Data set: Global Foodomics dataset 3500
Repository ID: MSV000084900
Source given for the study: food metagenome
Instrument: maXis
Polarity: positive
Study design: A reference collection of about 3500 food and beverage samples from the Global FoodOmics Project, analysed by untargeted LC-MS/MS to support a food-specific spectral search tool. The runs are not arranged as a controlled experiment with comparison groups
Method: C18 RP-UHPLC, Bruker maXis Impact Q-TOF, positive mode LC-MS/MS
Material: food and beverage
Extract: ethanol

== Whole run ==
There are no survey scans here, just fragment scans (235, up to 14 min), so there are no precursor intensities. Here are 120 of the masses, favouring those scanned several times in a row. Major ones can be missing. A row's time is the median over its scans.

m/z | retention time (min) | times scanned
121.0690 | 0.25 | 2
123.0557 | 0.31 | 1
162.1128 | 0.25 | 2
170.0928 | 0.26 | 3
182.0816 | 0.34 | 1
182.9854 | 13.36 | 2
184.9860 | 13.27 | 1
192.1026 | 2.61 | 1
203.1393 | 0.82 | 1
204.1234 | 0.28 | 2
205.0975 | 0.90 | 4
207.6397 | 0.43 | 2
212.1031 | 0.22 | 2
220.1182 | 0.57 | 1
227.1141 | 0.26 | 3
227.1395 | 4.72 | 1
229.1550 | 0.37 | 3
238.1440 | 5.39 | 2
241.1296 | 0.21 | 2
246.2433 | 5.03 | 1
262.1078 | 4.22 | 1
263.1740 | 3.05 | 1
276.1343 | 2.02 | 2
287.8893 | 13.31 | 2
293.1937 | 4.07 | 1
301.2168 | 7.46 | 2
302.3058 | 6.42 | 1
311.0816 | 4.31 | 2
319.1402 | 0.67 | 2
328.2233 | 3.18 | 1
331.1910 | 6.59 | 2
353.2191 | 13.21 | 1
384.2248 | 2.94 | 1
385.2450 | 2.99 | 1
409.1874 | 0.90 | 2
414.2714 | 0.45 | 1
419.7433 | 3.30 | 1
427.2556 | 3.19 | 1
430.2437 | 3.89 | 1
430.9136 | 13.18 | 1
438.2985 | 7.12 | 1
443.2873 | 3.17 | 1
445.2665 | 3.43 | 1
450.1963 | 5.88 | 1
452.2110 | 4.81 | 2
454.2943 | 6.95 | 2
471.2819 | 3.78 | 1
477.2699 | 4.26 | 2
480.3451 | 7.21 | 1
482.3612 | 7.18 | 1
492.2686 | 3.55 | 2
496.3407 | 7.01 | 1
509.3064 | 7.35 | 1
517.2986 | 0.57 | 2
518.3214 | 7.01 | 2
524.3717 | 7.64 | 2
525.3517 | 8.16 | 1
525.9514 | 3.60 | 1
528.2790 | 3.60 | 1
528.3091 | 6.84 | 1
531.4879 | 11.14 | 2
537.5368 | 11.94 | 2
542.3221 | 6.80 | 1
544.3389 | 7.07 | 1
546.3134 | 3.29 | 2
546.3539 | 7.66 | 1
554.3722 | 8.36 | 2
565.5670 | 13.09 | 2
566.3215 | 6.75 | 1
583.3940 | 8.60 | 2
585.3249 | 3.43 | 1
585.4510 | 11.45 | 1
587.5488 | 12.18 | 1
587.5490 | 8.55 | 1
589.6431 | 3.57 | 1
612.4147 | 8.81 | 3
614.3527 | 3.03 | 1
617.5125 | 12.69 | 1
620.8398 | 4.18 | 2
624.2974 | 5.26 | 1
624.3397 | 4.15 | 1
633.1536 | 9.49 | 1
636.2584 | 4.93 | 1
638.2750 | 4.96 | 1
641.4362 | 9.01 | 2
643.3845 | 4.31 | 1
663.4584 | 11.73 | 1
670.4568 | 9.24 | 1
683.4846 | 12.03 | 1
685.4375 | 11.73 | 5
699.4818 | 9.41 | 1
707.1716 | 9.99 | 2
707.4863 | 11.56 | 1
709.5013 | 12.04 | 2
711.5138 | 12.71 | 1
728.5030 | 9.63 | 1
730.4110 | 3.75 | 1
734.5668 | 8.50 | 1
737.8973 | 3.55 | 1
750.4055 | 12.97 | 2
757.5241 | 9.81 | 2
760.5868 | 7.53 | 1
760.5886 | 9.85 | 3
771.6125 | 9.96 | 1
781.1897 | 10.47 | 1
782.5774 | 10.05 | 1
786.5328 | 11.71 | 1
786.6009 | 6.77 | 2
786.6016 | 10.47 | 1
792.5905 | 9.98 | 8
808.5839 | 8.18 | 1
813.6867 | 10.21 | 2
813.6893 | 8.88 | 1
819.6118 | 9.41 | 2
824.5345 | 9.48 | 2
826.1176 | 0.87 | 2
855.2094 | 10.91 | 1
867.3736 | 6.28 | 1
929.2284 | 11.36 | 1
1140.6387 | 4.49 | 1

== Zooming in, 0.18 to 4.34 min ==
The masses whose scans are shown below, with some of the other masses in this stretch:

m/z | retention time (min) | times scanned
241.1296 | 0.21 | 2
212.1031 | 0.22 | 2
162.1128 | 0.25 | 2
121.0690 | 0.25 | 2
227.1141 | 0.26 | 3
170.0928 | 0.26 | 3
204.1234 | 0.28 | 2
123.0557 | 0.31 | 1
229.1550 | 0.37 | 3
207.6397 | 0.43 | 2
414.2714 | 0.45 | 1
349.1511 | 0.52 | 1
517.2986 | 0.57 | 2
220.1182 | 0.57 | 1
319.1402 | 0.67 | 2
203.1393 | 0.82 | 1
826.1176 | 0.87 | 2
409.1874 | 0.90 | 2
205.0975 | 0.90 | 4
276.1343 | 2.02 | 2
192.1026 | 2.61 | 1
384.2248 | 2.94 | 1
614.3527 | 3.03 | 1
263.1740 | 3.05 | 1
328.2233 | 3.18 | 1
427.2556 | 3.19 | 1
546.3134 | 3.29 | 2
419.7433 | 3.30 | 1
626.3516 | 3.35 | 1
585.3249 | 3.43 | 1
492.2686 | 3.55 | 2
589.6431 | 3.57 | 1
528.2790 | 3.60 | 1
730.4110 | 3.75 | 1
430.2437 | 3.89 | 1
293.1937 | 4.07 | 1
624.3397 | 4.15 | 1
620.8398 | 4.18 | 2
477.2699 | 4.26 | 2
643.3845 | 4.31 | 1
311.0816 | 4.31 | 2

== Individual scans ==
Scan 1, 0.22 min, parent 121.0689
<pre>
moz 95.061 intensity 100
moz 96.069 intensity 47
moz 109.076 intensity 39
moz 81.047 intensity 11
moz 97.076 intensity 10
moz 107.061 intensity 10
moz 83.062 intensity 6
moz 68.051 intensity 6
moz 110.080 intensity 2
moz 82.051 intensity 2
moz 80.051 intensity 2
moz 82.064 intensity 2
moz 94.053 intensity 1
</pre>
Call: No confident match or formula.

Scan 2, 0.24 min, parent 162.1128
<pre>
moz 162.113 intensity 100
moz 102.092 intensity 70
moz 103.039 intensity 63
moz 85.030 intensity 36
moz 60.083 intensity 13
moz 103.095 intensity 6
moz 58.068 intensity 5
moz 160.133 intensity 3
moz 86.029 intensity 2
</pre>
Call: Ion formula C7H16NO3+; adduct and structure open. A better scan would help confirm this.
Fragment ions:
  102.092 = C5H12NO+
  103.039 = C4H7O3+
  162.113 = C7H16NO3+ (precursor)

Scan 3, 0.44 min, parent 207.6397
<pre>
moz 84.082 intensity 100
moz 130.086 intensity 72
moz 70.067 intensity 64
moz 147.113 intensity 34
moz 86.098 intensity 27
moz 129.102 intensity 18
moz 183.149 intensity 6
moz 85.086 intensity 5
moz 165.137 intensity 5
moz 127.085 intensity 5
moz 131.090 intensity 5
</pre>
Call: No annotation.

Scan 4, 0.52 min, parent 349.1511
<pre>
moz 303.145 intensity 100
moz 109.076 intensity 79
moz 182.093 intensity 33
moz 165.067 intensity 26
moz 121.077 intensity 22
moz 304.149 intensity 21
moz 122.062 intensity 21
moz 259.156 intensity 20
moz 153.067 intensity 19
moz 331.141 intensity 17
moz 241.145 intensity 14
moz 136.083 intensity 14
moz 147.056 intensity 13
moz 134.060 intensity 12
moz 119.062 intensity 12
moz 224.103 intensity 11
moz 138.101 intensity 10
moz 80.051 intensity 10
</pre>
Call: Ion C16H21N4O5+, likely [M+H]+ of C16H20N4O5; structure open.
Fragment ions:
  109.076 = C6H9N2+
  121.077 = C7H9N2+
  134.060 = C8H8NO+
  147.056 = C8H7N2O+
  153.067 = C7H9N2O2+
  165.067 = C8H9N2O2+
  182.093 = C8H12N3O2+
  224.103 = C10H14N3O3+
  259.156 = C14H19N4O+
  331.141 = C16H19N4O4+

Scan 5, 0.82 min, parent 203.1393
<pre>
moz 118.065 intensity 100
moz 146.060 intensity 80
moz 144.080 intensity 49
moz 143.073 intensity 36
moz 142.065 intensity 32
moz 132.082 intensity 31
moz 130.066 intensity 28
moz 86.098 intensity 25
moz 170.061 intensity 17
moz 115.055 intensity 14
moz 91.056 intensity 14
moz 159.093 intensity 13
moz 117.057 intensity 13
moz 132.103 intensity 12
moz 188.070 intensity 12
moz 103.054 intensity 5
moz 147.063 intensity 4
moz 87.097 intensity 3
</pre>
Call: Tentatively Ala-Leu, CC(C)CC(NC(=O)C(C)N)C(=O)O or a related isomer (C9H18N2O3, [M+H]+). Some main peaks are unassigned, so the spectrum may be mixed.

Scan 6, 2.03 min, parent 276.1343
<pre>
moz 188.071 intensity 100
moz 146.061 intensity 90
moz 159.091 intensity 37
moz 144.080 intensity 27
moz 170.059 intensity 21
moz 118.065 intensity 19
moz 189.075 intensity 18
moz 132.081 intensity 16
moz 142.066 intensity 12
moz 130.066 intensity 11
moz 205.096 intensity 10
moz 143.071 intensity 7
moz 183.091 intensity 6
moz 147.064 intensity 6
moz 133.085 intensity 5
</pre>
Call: Likely Alanyl-tryptophan, CC(N)C(=O)NC(Cc1c[nH]c2ccccc12)C(=O)O or a close isomer (C14H17N3O3, [M+H]+). Class: Carboxylic acids and derivatives.
Fragment ions:
  118.065 = C8H8N+
  130.066 = C9H8N+
  132.081 = C9H10N+
  142.066 = C10H8N+
  143.071 = C7H11O3+
  146.061 = C9H8NO+
  159.091 = C10H11N2+
  188.071 = C11H10NO2+

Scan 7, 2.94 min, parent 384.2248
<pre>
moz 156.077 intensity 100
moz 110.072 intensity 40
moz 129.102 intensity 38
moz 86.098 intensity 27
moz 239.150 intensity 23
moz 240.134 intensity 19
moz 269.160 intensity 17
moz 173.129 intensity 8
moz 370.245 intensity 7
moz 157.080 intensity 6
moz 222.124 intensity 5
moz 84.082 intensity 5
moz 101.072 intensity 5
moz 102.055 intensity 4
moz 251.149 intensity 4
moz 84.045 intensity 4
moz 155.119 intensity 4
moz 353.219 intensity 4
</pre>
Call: Ion C17H30N5O5+, likely [M+H]+ of C17H29N5O5; structure open.
Structure candidates for C17H29N5O5 [M+H]+, most likely first:
  CC(C)CC(NC(=O)C(N)C(C)CO)C(=O)NC(Cc1cnc[nH]1)C(=O)O (in silico) (0.14)
  CCC(C)C(NC(=O)C(N)C(C)CO)C(=O)NC(Cc1cnc[nH]1)C(=O)O (in silico) (0.04)
  none of these (0.82)
Fragment ions:
  86.098 = C5H12N+
  101.072 = C4H9N2O+
  102.055 = C4H8NO2+
  110.072 = C5H8N3+
  129.102 = C6H13N2O+
  156.077 = C6H10N3O2+
  173.129 = C8H17N2O2+
  222.124 = C11H16N3O2+
  239.150 = C11H19N4O2+
  240.134 = C11H18N3O3+

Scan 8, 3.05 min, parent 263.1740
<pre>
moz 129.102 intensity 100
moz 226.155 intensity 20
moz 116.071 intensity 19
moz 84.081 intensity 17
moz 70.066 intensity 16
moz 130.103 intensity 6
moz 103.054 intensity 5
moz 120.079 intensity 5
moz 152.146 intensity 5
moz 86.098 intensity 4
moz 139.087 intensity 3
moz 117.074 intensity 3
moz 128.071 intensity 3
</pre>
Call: Small ions: 129.102 C6H13N2O+, 116.071 C5H10NO2+, 84.081 C5H10N+. Commonly read as 84.081 (lysine or pipecolate immonium), though other structures fit.

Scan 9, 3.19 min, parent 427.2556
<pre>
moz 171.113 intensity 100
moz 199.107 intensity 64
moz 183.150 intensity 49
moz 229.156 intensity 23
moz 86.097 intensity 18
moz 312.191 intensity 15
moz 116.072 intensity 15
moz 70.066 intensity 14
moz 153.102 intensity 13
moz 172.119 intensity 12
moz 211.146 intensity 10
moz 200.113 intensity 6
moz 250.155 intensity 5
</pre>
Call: Ion formula probably C20H35N4O6+. This ion alone may not settle the call.
Fragment ions:
  70.066 = C4H8N+
  86.097 = C5H12N+
  116.072 = C5H10NO2+
  171.113 = C8H15N2O2+
  183.150 = C10H19N2O+
  229.156 = C11H21N2O3+
  250.155 = C13H20N3O2+

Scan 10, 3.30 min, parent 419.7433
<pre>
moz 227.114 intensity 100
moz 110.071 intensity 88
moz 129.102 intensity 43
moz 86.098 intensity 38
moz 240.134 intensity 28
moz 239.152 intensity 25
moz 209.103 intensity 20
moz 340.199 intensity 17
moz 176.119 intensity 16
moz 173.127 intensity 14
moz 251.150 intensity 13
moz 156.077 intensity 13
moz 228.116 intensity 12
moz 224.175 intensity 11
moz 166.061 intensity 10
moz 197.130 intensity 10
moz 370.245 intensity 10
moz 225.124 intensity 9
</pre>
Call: Small ions: 166.061 C7H8N3O2+, 156.077 C6H10N3O2+, 129.102 C6H13N2O+, 110.071 C5H8N3+. Commonly read as 110.071 (histidine immonium), though other structures fit.

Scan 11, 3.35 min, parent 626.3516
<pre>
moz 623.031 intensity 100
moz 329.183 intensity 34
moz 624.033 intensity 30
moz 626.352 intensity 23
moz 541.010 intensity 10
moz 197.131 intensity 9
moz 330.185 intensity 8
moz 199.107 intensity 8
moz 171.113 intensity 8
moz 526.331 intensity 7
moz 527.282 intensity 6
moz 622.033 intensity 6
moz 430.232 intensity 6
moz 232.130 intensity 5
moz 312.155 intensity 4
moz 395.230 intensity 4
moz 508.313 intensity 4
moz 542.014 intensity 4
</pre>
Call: Ion formula C28H48N7O9+; adduct and structure open. This ion alone may not settle the call. Some main peaks are unassigned, so the spectrum may be mixed.

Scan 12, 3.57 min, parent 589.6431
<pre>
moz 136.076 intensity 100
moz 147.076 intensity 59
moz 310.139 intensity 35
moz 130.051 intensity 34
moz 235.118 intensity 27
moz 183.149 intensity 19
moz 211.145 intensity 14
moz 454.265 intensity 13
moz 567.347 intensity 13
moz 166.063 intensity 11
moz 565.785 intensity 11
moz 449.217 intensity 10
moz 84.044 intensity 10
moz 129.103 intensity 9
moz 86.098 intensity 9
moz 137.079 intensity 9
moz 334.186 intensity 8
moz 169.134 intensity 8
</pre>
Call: Small ions: 169.134 C9H17N2O+, 136.076 C8H10NO+, 129.103 C6H13N2O+, 84.044 C4H6NO+. Commonly read as 136.076 (tyrosine immonium), though other structures fit.

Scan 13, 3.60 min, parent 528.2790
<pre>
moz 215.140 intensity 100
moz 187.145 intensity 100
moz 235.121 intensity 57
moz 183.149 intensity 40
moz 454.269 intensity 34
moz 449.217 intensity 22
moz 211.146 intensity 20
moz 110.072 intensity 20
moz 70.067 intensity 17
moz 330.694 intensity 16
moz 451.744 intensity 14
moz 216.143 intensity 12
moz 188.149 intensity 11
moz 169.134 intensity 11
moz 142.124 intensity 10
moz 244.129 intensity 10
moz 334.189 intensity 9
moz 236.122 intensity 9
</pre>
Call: Small ions: 169.134 C9H17N2O+, 142.124 C8H16NO+.

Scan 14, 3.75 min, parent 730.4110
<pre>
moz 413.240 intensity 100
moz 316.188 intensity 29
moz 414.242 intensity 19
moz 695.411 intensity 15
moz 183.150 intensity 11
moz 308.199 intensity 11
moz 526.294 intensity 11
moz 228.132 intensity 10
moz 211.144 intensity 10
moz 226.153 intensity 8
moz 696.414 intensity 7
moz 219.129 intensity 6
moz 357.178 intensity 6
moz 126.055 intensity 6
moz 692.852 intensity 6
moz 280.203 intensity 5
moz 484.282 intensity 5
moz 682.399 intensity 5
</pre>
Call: Tentatively CC(C)C(NC(=O)C(NC(=O)C1CCCN1C(=O)C(N)C(C)O)C(C)C)C(=O)NC(C(=O)N1CCCC1C(=O)N1CCCC1C(=O)O)C(C)C or a related isomer (C34H57N7O9, [M+Na]+). Class: Polypeptides. This ion alone may not settle the call.
Fragment ions:
  126.055 = C6H8NO2+
  183.150 = C10H19N2O+
  228.132 = C8H19N3NaO3+
  280.203 = C15H26N3O2+
  357.178 = C15H25N4O6+
  484.282 = C27H38N3O5+

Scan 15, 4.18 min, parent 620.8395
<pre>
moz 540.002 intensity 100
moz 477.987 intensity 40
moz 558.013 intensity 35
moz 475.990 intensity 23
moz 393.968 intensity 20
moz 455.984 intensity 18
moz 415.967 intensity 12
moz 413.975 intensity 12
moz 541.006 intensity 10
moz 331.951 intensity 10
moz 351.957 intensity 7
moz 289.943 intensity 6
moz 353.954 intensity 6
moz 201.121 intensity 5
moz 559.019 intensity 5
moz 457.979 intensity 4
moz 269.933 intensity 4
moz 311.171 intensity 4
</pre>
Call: Likely inorganic or metal-containing ion.

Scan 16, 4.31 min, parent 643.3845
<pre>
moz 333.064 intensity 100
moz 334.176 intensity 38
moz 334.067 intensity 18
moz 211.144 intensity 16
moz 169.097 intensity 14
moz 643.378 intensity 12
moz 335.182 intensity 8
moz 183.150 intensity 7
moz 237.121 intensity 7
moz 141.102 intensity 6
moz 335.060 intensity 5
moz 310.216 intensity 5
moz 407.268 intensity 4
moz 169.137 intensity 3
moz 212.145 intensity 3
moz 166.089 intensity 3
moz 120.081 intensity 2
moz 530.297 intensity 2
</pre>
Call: Ion C33H51N6O7+, likely [M+H]+ of C33H50N6O7; structure open.
Fragment ions:
  141.102 = C7H13N2O+
  169.097 = C8H13N2O2+
  183.150 = C10H19N2O+
  211.144 = C11H19N2O2+
  237.121 = C7H17N4O5+
  333.064 = C17H9N4O4+
  334.176 = C15H22N6O3+•
  643.378 = C33H51N6O7+ (precursor)

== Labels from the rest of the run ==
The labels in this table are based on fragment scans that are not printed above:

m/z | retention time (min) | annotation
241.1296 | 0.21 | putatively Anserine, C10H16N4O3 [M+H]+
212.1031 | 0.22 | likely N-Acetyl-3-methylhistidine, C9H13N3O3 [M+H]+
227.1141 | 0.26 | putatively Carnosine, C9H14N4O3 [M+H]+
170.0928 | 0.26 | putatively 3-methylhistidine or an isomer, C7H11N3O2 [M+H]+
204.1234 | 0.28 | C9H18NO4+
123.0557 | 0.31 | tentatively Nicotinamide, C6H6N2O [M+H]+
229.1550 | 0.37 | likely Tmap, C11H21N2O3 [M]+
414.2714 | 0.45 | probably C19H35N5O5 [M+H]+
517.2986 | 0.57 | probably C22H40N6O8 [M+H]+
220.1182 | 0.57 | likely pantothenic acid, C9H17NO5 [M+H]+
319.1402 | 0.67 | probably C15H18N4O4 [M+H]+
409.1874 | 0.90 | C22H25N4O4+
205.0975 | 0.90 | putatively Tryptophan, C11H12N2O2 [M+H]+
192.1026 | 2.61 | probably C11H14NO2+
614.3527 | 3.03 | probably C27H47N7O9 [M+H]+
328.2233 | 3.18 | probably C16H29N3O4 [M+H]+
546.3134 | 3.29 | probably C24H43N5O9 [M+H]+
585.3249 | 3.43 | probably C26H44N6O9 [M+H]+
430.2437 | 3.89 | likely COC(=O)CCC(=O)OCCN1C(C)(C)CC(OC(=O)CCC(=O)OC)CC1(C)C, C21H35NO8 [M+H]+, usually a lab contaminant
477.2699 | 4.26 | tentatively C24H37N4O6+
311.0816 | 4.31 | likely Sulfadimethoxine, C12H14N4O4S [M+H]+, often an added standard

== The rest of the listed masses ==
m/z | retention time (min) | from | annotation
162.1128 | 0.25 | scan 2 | probably C7H16NO3+
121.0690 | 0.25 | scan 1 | unknown
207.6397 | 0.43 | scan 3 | unknown
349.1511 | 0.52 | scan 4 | probably C16H20N4O5 [M+H]+
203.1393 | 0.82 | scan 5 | tentatively Ala-Leu or an isomer, C9H18N2O3 [M+H]+ (the spectrum may be mixed)
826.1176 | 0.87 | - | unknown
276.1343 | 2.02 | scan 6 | likely Alanyl-tryptophan or an isomer, C14H17N3O3 [M+H]+
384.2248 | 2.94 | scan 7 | probably C17H29N5O5 [M+H]+
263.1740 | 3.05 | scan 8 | unknown
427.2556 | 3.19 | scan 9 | tentatively C20H35N4O6+
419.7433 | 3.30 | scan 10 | unknown
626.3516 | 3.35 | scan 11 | probably C28H48N7O9+ (the spectrum may be mixed)
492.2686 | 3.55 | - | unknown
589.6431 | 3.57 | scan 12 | unknown
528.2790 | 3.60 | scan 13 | unknown
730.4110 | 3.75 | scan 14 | tentatively CC(C)C(NC(=O)C(NC(=O)C1CCCN1C(=O)C(N)C(C)O)C(C)C)C(=O)NC(C(=O)N1CCCC1C(=O)N1CCCC1C(=O)O)C(C)C or an isomer, C34H57N7O9 [M+Na]+
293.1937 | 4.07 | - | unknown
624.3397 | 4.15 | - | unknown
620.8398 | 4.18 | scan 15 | probably an inorganic or metal-containing ion
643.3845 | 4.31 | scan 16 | probably C33H50N6O7 [M+H]+